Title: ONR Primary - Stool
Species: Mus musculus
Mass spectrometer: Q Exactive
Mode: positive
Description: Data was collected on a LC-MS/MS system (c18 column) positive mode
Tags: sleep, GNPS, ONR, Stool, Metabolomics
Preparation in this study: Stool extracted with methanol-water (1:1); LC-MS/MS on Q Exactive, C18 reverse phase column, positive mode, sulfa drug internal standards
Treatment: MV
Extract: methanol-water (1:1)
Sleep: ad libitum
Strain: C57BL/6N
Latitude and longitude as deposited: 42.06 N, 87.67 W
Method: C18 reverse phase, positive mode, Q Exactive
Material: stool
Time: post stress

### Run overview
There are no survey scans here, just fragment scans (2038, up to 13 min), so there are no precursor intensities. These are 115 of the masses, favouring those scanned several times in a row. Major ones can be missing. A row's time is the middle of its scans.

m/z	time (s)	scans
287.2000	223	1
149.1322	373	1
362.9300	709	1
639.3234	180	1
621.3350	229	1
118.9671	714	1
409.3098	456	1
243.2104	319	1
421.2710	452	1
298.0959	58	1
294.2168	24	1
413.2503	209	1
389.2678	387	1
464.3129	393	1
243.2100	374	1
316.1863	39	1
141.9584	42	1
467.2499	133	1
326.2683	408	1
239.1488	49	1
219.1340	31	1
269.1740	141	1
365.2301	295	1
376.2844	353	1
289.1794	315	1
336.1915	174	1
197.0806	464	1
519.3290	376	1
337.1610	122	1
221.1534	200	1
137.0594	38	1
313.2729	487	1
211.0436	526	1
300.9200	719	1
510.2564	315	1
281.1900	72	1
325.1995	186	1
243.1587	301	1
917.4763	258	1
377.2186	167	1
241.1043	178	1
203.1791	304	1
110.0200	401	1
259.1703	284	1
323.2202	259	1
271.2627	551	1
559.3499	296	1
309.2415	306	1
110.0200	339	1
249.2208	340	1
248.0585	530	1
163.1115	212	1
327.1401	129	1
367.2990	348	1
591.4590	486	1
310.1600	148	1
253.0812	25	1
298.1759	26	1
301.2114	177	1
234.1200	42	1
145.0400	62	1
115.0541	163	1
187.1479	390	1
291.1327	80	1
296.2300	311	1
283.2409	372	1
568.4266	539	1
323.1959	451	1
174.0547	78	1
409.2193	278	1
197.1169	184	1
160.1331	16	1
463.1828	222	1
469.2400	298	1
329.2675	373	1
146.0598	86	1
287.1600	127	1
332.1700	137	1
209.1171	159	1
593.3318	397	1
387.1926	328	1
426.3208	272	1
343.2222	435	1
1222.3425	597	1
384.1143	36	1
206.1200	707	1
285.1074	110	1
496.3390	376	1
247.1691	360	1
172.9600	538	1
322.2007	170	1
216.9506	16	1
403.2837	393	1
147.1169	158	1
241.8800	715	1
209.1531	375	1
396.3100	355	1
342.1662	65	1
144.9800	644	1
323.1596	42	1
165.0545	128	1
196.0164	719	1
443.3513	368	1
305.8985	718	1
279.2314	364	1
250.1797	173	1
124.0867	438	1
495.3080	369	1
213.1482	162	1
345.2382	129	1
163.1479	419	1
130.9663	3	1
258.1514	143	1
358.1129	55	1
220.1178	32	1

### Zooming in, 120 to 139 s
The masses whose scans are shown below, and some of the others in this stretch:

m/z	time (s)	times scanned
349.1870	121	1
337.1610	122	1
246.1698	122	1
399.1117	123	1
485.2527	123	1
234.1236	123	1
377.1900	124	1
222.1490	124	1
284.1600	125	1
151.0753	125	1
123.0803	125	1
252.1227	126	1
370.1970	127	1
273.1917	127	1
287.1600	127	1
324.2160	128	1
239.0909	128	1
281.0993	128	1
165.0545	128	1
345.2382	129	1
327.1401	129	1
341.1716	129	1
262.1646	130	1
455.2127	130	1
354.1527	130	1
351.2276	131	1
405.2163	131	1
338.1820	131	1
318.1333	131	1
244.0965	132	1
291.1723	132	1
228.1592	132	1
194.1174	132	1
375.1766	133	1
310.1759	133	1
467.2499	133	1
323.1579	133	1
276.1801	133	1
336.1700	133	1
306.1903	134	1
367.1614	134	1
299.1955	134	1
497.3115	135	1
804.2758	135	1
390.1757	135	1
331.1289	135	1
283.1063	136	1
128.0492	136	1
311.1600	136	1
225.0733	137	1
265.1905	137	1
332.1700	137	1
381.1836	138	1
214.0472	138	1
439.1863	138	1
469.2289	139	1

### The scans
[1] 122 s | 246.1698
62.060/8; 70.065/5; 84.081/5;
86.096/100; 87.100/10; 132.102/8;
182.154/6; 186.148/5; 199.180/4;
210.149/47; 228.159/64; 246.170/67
Composition C12H24NO4+; not identified further. (p = 1.00).
Peak formulas, by exact mass:
246.170 = C12H24NO4+ precursor
228.159 = C12H22NO3+ (H2O lost)
210.149 = C12H20NO2+ (2 H2O lost)
186.148 = C10H20NO2+ (C2H4O2 lost)
182.154 = C11H20NO+ (CH2O2 + H2O lost)
132.102 = C6H14NO2+ (C6H10O2 lost)
86.096 = C5H12N+ (C7H12O4 lost)
84.081 = C5H10N+ (C7H14O4 lost)
70.065 = C4H8N+ (C8H16O4 lost)
62.060 = C2H8NO+ (C10H16O3 lost)

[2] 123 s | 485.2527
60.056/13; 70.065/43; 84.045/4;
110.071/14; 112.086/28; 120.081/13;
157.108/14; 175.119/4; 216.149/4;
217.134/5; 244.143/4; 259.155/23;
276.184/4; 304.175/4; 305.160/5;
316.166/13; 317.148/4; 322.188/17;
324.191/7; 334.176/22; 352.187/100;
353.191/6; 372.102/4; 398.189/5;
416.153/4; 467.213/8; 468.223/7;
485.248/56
By mass alone: 157.108 C6H13N4O+, 120.081 C8H10N+, 112.086 C5H10N3+, 110.071 C5H8N3+, 70.065 C4H8N+. Formula candidates: C21H37N6O5S+ 0.22. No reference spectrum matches.

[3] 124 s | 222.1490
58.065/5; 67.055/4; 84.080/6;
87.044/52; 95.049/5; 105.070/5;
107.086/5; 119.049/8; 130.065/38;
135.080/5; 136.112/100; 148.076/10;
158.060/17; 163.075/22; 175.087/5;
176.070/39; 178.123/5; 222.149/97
Composition C13H20NO2+; not identified further. (p = 0.94).
Peak formulas, by exact mass:
222.149 = C13H20NO2+ precursor
178.123 = C11H16NO+ (C2H4O lost)
163.075 = C10H11O2+ (C3H9N lost)
148.076 = C9H10NO+ (C4H10O lost)
136.112 = C9H14N+ (C4H6O2 lost)
135.080 = C9H11O+ (C4H9NO lost)
119.049 = C8H7O+ (C5H13NO lost)
107.086 = C8H11+ (C5H9NO2 lost)
105.070 = C8H9+ (C5H11NO2 lost)
95.049 = C6H7O+ (C7H13NO lost)
87.044 = C4H7O2+ (C9H13N lost)
84.080 = C5H10N+ (C8H10O2 lost)
58.065 = C3H8N+ (C10H12O2 lost)

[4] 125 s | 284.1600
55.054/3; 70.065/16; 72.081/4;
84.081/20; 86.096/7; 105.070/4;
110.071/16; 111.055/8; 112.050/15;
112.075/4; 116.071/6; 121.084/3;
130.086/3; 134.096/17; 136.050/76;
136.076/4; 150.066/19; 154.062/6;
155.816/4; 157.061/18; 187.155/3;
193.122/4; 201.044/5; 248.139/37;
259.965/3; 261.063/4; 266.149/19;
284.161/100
Composition C13H22N3O4+; not identified further. (p = 0.91).
Peak formulas, by exact mass:
284.161 = C13H22N3O4+ precursor
266.149 = C13H20N3O3+ (H2O lost)
248.139 = C13H18N3O2+ (2 H2O lost)
193.122 = C12H17O2+ (CH5N3O2 lost)
157.061 = C6H9N2O3+ (C7H13NO lost)
154.062 = C6H8N3O2+ (C7H14O2 lost)
150.066 = C7H8N3O+ (C6H14O3 lost)
136.076 = C8H10NO+ (C5H12N2O3 lost)
136.050 = C6H6N3O+ (C7H16O3 lost)
134.096 = C9H12N+ (C4H10N2O4 lost)
130.086 = C6H12NO2+ (C7H10N2O2 lost)
116.071 = C5H10NO2+ (C8H12N2O2 lost)
112.050 = C4H6N3O+ (C9H16O3 lost)
111.055 = C5H7N2O+ (C8H15NO3 lost)
110.071 = C5H8N3+ (C8H14O4 lost)
105.070 = C8H9+ (C5H13N3O4 lost)
86.096 = C5H12N+ (C8H10N2O4 lost)
84.081 = C5H10N+
72.081 = C4H10N+
70.065 = C4H8N+

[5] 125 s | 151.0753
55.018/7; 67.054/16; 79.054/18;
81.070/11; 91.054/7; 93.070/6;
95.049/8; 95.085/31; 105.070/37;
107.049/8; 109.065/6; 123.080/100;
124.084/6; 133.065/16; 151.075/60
Composition C9H11O2+; not identified further. (p = 1.00).
Candidates for C9H12O3 [M+H-H2O]+, with the chance of each:
0.12 4-(cyclopenten-1-yl)-4-oxobutanoic acid, O=C(O)CCC(=O)C1=CCCC1
0.08 3-(4-oxocyclohex-2-en-1-yl)propanoic acid, O=C(O)CCC1C=CC(=O)CC1
0.80 none of these
Peak formulas, by exact mass:
151.075 = C9H11O2+ precursor
133.065 = C9H9O+ (H2O lost)
123.080 = C8H11O+ (CO lost)
109.065 = C7H9O+ (C2H2O lost)
107.049 = C7H7O+ (C2H4O lost)
105.070 = C8H9+ (CH2O2 lost)
95.085 = C7H11+ (C2O2 lost)
95.049 = C6H7O+ (C3H4O lost)
93.070 = C7H9+ (C2H2O2 lost)
91.054 = C7H7+ (C2H4O2 lost)
81.070 = C6H9+ (C3H2O2 lost)
79.054 = C6H7+ (C3H4O2 lost)
67.054 = C5H7+ (C4H4O2 lost)
55.018 = C3H3O+ (C6H8O lost)

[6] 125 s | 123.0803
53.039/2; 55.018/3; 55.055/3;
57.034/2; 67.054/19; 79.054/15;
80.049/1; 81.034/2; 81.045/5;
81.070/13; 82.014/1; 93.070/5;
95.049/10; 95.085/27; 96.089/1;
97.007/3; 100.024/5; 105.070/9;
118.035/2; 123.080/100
Composition C8H11O+; not identified further. (p = 1.00).
Peak formulas, by exact mass:
123.080 = C8H11O+ precursor
105.070 = C8H9+ (H2O lost)
95.085 = C7H11+ (CO lost)
95.049 = C6H7O+ (C2H4 lost)
93.070 = C7H9+ (CH2O lost)
81.070 = C6H9+ (C2H2O lost)
81.034 = C5H5O+ (C3H6 lost)
79.054 = C6H7+ (C2H4O lost)
67.054 = C5H7+ (C3H4O lost)
57.034 = C3H5O+ (C5H6 lost)
55.055 = C4H7+ (C4H4O lost)
55.018 = C3H3O+ (C5H8 lost)
53.039 = C4H5+ (C4H6O lost)

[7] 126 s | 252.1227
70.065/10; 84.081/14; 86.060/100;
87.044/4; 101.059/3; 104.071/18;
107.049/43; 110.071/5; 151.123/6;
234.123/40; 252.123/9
Ion C13H18NO4+, likely [M+H]+ of C13H17NO4; structure open. (p = 0.93).
Candidates for C13H17NO4 [M+H]+, with the chance of each:
0.21 O=C(O)CCCNC(=O)CCc1ccc(O)cc1 (in silico)
0.79 none of these
Peak formulas, by exact mass:
252.123 = C13H18NO4+ precursor
107.049 = C7H7O+ (C6H11NO3 lost)
104.071 = C4H10NO2+ (C9H8O2 lost)
87.044 = C4H7O2+ (C9H11NO2 lost)
86.060 = C4H8NO+ (C9H10O3 lost)
84.081 = C5H10N+ (C8H8O4 lost)
70.065 = C4H8N+ (C9H10O4 lost)

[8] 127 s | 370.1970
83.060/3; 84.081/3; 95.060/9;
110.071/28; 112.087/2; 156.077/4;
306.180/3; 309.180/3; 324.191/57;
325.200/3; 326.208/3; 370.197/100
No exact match. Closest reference: a known compound, O=C(O)C(Cc1cnc[nH]1)NC1CCCC1 ([M+H]+ 224.1394), shifted by +146.0579 (+C6H10O4). Likely C17H27N3O6, observed as [M+H]+. The scaffold is a hypothesis.
Peak formulas, by exact mass:
370.197 = C17H28N3O6+ precursor
326.208 = C16H28N3O4+ (CO2 lost)
324.191 = C16H26N3O4+ (CH2O2 lost)
156.077 = C6H10N3O2+
112.087 = C5H10N3+
110.071 = C5H8N3+
95.060 = C5H7N2+
83.060 = C4H7N2+

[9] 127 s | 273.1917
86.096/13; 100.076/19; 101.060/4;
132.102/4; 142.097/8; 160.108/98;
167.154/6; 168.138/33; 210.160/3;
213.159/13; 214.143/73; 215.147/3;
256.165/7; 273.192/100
Ion C12H25N4O3+, likely [M+H]+ of C12H24N4O3; structure open. (p = 0.98). Class: Carboxylic acids and derivatives.
Candidates for C12H24N4O3 [M+H]+, with the chance of each:
0.18 CCC(C)C(NC(=O)CCCCNC(=N)N)C(=O)O (in silico)
0.04 CC(C)CC(NC(=O)CCCCNC(=N)N)C(=O)O (in silico)
0.78 none of these
Peak formulas, by exact mass:
273.192 = C12H25N4O3+ precursor
256.165 = C12H22N3O3+ (NH3 lost)
214.143 = C11H20NO3+ (CH5N3 lost)
213.159 = C11H21N2O2+ (CH4N2O lost)
168.138 = C10H18NO+ (C2H7N3O2 lost)
167.154 = C10H19N2+ (C2H6N2O3 lost)
160.108 = C6H14N3O2+ (C6H11NO lost)
142.097 = C6H12N3O+ (C6H13NO2 lost)
100.076 = C5H10NO+ (C7H15N3O2 lost)
86.096 = C5H12N+ (C7H13N3O3 lost)

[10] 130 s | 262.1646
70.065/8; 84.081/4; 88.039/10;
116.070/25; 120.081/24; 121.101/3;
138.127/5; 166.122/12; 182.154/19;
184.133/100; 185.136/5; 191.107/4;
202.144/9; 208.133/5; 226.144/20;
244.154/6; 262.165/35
Composition C12H24NO5+; not identified further. (p = 1.00).
Peak formulas, by exact mass:
262.165 = C12H24NO5+ precursor
244.154 = C12H22NO4+ (H2O lost)
226.144 = C12H20NO3+ (2 H2O lost)
208.133 = C12H18NO2+ (3 H2O lost)
202.144 = C10H20NO3+ (C2H4O2 lost)
184.133 = C10H18NO2+ (C2H6O3 lost)
182.154 = C11H20NO+ (CH4O4 lost)
166.122 = C10H16NO+
138.127 = C9H16N+ (C3H8O5 lost)
120.081 = C8H10N+
116.070 = C5H10NO2+ (C7H14O3 lost)
88.039 = C3H6NO2+ (C9H18O3 lost)
70.065 = C4H8N+ (C8H16O5 lost)

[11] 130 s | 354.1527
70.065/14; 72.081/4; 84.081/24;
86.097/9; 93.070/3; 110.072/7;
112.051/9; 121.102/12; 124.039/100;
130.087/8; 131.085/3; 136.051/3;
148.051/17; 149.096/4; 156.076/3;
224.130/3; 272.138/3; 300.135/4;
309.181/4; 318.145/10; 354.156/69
By mass alone: 130.087 C6H12NO2+, 124.039 C6H6NO2+, 121.102 C9H13+, 112.051 C4H6N3O+, 110.072 C5H8N3+, 86.097 C5H12N+, 84.081 C5H10N+, 70.065 C4H8N+. No confident formula. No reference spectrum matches.

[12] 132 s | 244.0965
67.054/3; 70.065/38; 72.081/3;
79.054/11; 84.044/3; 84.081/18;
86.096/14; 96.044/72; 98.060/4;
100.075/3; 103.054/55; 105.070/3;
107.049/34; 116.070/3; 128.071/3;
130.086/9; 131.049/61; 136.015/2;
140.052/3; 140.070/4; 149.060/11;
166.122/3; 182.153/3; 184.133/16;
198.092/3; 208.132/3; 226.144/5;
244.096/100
Composition C14H14NO3+; not identified further. (p = 0.94).
Peak formulas, by exact mass:
244.096 = C14H14NO3+ precursor
198.092 = C13H12NO+ (CH2O2 lost)
149.060 = C9H9O2+ (C5H5NO lost)
140.070 = C7H10NO2+ (C7H4O lost)
131.049 = C9H7O+ (C5H7NO2 lost)
107.049 = C7H7O+ (C7H7NO2 lost)
103.054 = C8H7+ (C6H7NO3 lost)
98.060 = C5H8NO+ (C9H6O2 lost)
96.044 = C5H6NO+ (C9H8O2 lost)
84.044 = C4H6NO+ (C10H8O2 lost)
79.054 = C6H7+ (C8H7NO3 lost)
70.065 = C4H8N+ (C10H6O3 lost)

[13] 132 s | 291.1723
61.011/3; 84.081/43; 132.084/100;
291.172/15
Ion C13H27N2O3S+, likely [M+H]+ of C13H26N2O3S; structure open. (p = 1.00). Class: Carboxylic acids and derivatives.
Peak formulas, by exact mass:
291.172 = C13H27N2O3S+ precursor
132.084 = C6H14NS+ (C7H13NO3 lost)
84.081 = C5H10N+

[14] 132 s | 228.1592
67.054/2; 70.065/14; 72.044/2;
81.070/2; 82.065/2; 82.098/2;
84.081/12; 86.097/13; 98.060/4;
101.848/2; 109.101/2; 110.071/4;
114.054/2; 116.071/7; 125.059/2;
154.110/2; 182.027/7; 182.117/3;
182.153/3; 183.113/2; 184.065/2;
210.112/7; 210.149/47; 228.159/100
Composition C12H22NO3+; not identified further. (p = 0.99).
Peak formulas, by exact mass:
228.159 = C12H22NO3+ precursor
210.149 = C12H20NO2+ (H2O lost)
182.153 = C11H20NO+ (CH2O2 lost)
182.117 = C10H16NO2+ (C2H6O lost)
116.071 = C5H10NO2+ (C7H12O lost)
114.054 = C5H8NO2+ (C7H14O lost)
98.060 = C5H8NO+ (C7H14O2 lost)
86.097 = C5H12N+ (C7H10O3 lost)
84.081 = C5H10N+ (C7H12O3 lost)
82.065 = C5H8N+ (C7H14O3 lost)
70.065 = C4H8N+ (C8H14O3 lost)
67.054 = C5H7+ (C7H15NO3 lost)

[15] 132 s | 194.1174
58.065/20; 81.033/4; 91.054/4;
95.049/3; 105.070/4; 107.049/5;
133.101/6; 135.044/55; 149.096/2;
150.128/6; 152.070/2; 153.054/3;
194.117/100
Composition C11H16NO2+; not identified further. (p = 1.00).
Candidates for C11H16NO2 [M]+, with the chance of each:
0.27 (4-carboxyphenyl)methyl-trimethylazanium, C[N+](C)(C)Cc1ccc(C(=O)O)cc1
0.73 none of these
Peak formulas, by exact mass:
194.117 = C11H16NO2+ precursor
150.128 = C10H16N+ (CO2 lost)
135.044 = C8H7O2+ (C3H9N lost)
133.101 = C10H13+ (CH3NO2 lost)
107.049 = C7H7O+ (C4H9NO lost)
105.070 = C8H9+ (C3H7NO2 lost)
95.049 = C6H7O+ (C5H9NO lost)
91.054 = C7H7+ (C4H9NO2 lost)
81.033 = C5H5O+ (C6H11NO lost)
58.065 = C3H8N+ (C8H8O2 lost)

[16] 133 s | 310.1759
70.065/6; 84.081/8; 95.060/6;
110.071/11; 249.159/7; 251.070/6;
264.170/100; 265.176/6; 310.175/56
Ion C15H24N3O4+, likely [M+H]+ of C15H23N3O4; structure open. (p = 0.74).
Candidates for C15H23N3O4 [M+H]+, with the chance of each:
0.07 CC(=O)CCCCCCC(=O)NC(Cc1cnc[nH]1)C(=O)O (in silico)
0.05 CCCCCCCC(=O)C(=O)NC(Cc1cnc[nH]1)C(=O)O (in silico)
0.05 O=CCCCCCCCC(=O)NC(Cc1cnc[nH]1)C(=O)O (in silico)
0.83 none of these
Peak formulas, by exact mass:
310.175 = C15H24N3O4+ precursor
264.170 = C14H22N3O2+ (CH2O2 lost)
249.159 = C14H21N2O2+ (CH3NO2 lost)
110.071 = C5H8N3+
95.060 = C5H7N2+
84.081 = C5H10N+
70.065 = C4H8N+

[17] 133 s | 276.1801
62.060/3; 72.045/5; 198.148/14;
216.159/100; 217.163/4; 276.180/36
Ion C13H26NO5+, likely [M+H]+ of C13H25NO5; structure open. (p = 0.96).
Peak formulas, by exact mass:
276.180 = C13H26NO5+ precursor
216.159 = C11H22NO3+ (C2H4O2 lost)
198.148 = C11H20NO2+ (C2H6O3 lost)
72.045 = C3H6NO+

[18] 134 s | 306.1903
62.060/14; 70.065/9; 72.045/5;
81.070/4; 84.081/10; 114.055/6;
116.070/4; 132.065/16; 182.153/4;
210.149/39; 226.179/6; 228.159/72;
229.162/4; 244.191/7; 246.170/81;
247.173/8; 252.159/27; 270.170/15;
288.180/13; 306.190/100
Ion C14H28NO6+, likely [M+H]+ of C14H27NO6; structure open. (p = 0.99).
Peak formulas, by exact mass:
306.190 = C14H28NO6+ precursor
288.180 = C14H26NO5+ (H2O lost)
270.170 = C14H24NO4+ (2 H2O lost)
252.159 = C14H22NO3+ (3 H2O lost)
246.170 = C12H24NO4+ (C2H4O2 lost)
244.191 = C13H26NO3+ (CH2O3 lost)
228.159 = C12H22NO3+ (C2H6O3 lost)
226.179 = C13H24NO2+ (CH4O4 lost)
210.149 = C12H20NO2+
182.153 = C11H20NO+ (C3H8O5 lost)
132.065 = C5H10NO3+ (C9H18O3 lost)
116.070 = C5H10NO2+ (C9H18O4 lost)
114.055 = C5H8NO2+ (C9H20O4 lost)
84.081 = C5H10N+
81.070 = C6H9+
72.045 = C3H6NO+
70.065 = C4H8N+
62.060 = C2H8NO+

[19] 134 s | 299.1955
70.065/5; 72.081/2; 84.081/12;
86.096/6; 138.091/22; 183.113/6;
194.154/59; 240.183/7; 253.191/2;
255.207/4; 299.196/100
Best ion formula, uncertain: C15H27N2O4+. (p = 0.89).
Peak formulas, by exact mass:
299.196 = C15H27N2O4+ precursor
255.207 = C14H27N2O2+ (CO2 lost)
194.154 = C12H20NO+ (C3H7NO3 lost)
183.113 = C9H15N2O2+ (C6H12O2 lost)
138.091 = C8H12NO+ (C7H15NO3 lost)
86.096 = C5H12N+
84.081 = C5H10N+
70.065 = C4H8N+

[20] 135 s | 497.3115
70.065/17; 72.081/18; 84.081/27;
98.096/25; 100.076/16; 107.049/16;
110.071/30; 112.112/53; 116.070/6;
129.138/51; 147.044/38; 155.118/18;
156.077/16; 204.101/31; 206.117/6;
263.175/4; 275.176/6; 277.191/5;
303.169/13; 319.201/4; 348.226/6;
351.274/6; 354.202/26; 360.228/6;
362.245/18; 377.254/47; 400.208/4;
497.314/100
Ion C28H41N4O4+, likely [M+H]+ of C28H40N4O4; structure open. (p = 0.91).
Candidates for C28H40N4O4 [M+H]+, with the chance of each:
0.20 O=C1CC(c2ccc(O)cc2)NCCCNCCCCN(C(=O)CCc2ccc(O)cc2)CCCN1 (in silico)
0.80 none of these
Peak formulas, by exact mass:
497.314 = C28H41N4O4+ precursor
377.254 = C20H33N4O3+ (C8H8O lost)
360.228 = C20H30N3O3+ (C8H11NO lost)
319.201 = C18H27N2O3+ (C10H14N2O lost)
303.169 = C17H23N2O3+ (C11H18N2O lost)
277.191 = C16H25N2O2+
275.176 = C16H23N2O2+
263.175 = C15H23N2O2+
206.117 = C12H16NO2+
204.101 = C12H14NO2+
156.077 = C6H10N3O2+
155.118 = C8H15N2O+
147.044 = C9H7O2+
129.138 = C7H17N2+
116.070 = C5H10NO2+
112.112 = C7H14N+
110.071 = C5H8N3+
107.049 = C7H7O+
100.076 = C5H10NO+
98.096 = C6H12N+
84.081 = C5H10N+
72.081 = C4H10N+
70.065 = C4H8N+

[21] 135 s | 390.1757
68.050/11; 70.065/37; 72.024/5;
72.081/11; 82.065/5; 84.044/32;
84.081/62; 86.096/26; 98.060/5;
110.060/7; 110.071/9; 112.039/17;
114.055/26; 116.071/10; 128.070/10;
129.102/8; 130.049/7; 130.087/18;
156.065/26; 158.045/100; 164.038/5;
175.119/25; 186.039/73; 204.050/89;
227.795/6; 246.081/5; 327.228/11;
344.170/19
Best ion formula, uncertain: C17H28NO9+. (p = 0.52).
Peak formulas, by exact mass:
344.170 = C16H26NO7+ (CH2O2 lost)
246.081 = C6H16NO9+ (C11H12 lost)
204.050 = C7H10NO6+ (C10H18O3 lost)
186.039 = C7H8NO5+
158.045 = C6H8NO4+
156.065 = C7H10NO3+
130.087 = C6H12NO2+
130.049 = C5H8NO3+
128.070 = C6H10NO2+
116.071 = C5H10NO2+
114.055 = C5H8NO2+
112.039 = C5H6NO2+
110.060 = C6H8NO+
98.060 = C5H8NO+
86.096 = C5H12N+
84.081 = C5H10N+
84.044 = C4H6NO+
82.065 = C5H8N+
72.081 = C4H10N+
70.065 = C4H8N+
68.050 = C4H6N+

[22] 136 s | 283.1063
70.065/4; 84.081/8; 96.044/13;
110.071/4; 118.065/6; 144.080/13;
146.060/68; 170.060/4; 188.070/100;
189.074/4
Composition C16H15N2O3+; not identified further. (p = 0.94).
Candidates for C16H15N2O3 [M]+, with the chance of each:
0.23 O=C(O)C(Cc1c[nH]c2ccccc12)[n+]1cccc(O)c1 (in silico)
0.77 none of these
Peak formulas, by exact mass:
188.070 = C11H10NO2+ (C5H5NO lost)
170.060 = C11H8NO+ (C5H7NO2 lost)
146.060 = C9H8NO+ (C7H7NO2 lost)
144.080 = C10H10N+ (C6H5NO3 lost)
118.065 = C8H8N+ (C8H7NO3 lost)
96.044 = C5H6NO+ (C11H9NO2 lost)
70.065 = C4H8N+

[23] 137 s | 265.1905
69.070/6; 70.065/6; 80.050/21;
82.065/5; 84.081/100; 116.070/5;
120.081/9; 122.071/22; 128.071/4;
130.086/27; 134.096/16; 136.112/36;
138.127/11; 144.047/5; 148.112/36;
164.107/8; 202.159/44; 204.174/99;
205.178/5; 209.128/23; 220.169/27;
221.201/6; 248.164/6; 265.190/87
Best ion formula, uncertain: C15H25N2O2+. (p = 0.79). Class: Carboxylic acids and derivatives.
Peak formulas, by exact mass:
265.190 = C15H25N2O2+ precursor
248.164 = C15H22NO2+ (NH3 lost)
221.201 = C14H25N2+ (CO2 lost)
220.169 = C14H22NO+ (CH3NO lost)
209.128 = C11H17N2O2+ (C4H8 lost)
204.174 = C14H22N+ (CH3NO2 lost)
202.159 = C14H20N+ (CH5NO2 lost)
164.107 = C10H14NO+ (C5H11NO lost)
148.112 = C10H14N+ (C5H11NO2 lost)
138.127 = C9H16N+ (C6H9NO2 lost)
136.112 = C9H14N+ (C6H11NO2 lost)
134.096 = C9H12N+ (C6H13NO2 lost)
130.086 = C6H12NO2+ (C9H13N lost)
120.081 = C8H10N+ (C7H15NO2 lost)
116.070 = C5H10NO2+ (C10H15N lost)
84.081 = C5H10N+ (C10H15NO2 lost)
82.065 = C5H8N+ (C10H17NO2 lost)
80.050 = C5H6N+ (C10H19NO2 lost)
70.065 = C4H8N+ (C11H17NO2 lost)
69.070 = C5H9+ (C10H16N2O2 lost)

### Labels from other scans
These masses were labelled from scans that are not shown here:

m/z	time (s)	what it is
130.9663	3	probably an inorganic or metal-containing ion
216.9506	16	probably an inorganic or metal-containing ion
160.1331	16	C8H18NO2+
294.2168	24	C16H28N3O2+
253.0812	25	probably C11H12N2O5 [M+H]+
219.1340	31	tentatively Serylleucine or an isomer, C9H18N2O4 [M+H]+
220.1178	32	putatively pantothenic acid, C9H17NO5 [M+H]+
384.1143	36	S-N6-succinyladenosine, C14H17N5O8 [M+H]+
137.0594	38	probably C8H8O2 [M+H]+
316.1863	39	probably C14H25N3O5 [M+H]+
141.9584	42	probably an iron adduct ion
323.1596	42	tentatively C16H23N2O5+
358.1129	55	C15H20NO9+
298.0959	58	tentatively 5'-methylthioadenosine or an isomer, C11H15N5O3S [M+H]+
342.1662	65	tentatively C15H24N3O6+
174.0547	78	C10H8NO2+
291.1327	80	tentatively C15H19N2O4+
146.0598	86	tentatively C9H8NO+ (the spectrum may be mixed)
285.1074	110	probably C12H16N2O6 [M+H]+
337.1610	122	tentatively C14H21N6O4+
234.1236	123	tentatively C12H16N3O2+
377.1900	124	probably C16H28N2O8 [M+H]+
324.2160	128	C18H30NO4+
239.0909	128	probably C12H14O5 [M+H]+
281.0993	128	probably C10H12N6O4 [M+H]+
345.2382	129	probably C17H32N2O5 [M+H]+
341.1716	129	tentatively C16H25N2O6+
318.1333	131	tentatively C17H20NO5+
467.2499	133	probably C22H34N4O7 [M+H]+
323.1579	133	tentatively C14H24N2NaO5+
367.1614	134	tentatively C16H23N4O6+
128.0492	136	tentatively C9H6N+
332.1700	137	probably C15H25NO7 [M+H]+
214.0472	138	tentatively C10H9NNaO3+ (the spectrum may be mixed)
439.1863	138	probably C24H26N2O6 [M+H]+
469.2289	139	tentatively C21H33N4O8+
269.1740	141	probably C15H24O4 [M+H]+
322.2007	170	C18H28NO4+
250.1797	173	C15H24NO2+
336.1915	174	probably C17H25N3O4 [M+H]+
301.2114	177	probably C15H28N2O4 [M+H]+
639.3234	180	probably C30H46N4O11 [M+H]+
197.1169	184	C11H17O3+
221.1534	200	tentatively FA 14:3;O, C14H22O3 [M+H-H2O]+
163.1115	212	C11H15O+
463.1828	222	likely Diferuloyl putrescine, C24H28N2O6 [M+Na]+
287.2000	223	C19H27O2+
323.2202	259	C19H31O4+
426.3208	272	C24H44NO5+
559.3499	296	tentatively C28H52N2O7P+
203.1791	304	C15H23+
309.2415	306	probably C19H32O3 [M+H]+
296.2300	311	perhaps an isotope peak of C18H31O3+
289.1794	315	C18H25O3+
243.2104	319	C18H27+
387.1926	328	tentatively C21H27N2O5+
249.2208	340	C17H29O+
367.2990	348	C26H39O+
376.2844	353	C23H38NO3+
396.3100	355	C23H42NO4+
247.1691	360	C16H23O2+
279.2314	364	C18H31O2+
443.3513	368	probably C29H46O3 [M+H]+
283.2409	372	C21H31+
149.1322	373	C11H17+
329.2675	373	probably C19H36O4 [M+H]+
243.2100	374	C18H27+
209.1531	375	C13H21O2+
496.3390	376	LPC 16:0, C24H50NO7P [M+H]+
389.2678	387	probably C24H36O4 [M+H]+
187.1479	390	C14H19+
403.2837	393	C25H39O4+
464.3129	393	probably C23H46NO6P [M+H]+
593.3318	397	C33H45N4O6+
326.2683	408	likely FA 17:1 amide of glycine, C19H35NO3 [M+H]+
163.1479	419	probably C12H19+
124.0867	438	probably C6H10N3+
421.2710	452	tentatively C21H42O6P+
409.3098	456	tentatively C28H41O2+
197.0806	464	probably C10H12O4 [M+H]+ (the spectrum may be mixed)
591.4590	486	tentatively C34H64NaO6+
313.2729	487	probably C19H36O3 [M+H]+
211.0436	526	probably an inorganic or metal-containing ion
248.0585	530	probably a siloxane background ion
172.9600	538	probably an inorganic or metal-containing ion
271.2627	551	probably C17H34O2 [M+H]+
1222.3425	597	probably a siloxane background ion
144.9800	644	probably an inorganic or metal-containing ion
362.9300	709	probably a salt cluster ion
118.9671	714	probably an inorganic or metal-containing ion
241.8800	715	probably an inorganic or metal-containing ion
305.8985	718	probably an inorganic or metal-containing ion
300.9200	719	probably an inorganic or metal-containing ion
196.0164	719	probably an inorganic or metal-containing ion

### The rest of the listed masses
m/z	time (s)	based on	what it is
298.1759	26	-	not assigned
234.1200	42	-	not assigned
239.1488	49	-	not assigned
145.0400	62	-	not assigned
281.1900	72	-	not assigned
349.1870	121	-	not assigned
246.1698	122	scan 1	C12H24NO4+
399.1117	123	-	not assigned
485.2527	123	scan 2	not assigned
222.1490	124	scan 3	C13H20NO2+
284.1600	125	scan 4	C13H22N3O4+
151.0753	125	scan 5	C9H11O2+
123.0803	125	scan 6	C8H11O+
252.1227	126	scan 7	probably C13H17NO4 [M+H]+
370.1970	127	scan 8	probably C17H27N3O6 [M+H]+
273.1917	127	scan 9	probably C12H24N4O3 [M+H]+
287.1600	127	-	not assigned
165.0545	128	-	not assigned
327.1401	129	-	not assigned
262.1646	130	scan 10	C12H24NO5+
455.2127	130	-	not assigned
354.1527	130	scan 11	not assigned
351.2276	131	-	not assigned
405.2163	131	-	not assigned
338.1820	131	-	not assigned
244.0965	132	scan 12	C14H14NO3+
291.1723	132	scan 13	probably C13H26N2O3S [M+H]+
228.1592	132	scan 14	C12H22NO3+
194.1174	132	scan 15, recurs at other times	C11H16NO2+ (perhaps background, or a peak's tail)
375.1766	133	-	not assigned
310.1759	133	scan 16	probably C15H23N3O4 [M+H]+
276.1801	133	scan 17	probably C13H25NO5 [M+H]+
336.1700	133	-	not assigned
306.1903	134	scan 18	probably C14H27NO6 [M+H]+
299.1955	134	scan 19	tentatively C15H27N2O4+
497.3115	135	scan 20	probably C28H40N4O4 [M+H]+
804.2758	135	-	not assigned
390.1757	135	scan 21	tentatively C17H28NO9+
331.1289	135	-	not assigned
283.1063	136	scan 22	C16H15N2O3+
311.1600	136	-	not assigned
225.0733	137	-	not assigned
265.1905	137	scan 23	tentatively C15H25N2O2+
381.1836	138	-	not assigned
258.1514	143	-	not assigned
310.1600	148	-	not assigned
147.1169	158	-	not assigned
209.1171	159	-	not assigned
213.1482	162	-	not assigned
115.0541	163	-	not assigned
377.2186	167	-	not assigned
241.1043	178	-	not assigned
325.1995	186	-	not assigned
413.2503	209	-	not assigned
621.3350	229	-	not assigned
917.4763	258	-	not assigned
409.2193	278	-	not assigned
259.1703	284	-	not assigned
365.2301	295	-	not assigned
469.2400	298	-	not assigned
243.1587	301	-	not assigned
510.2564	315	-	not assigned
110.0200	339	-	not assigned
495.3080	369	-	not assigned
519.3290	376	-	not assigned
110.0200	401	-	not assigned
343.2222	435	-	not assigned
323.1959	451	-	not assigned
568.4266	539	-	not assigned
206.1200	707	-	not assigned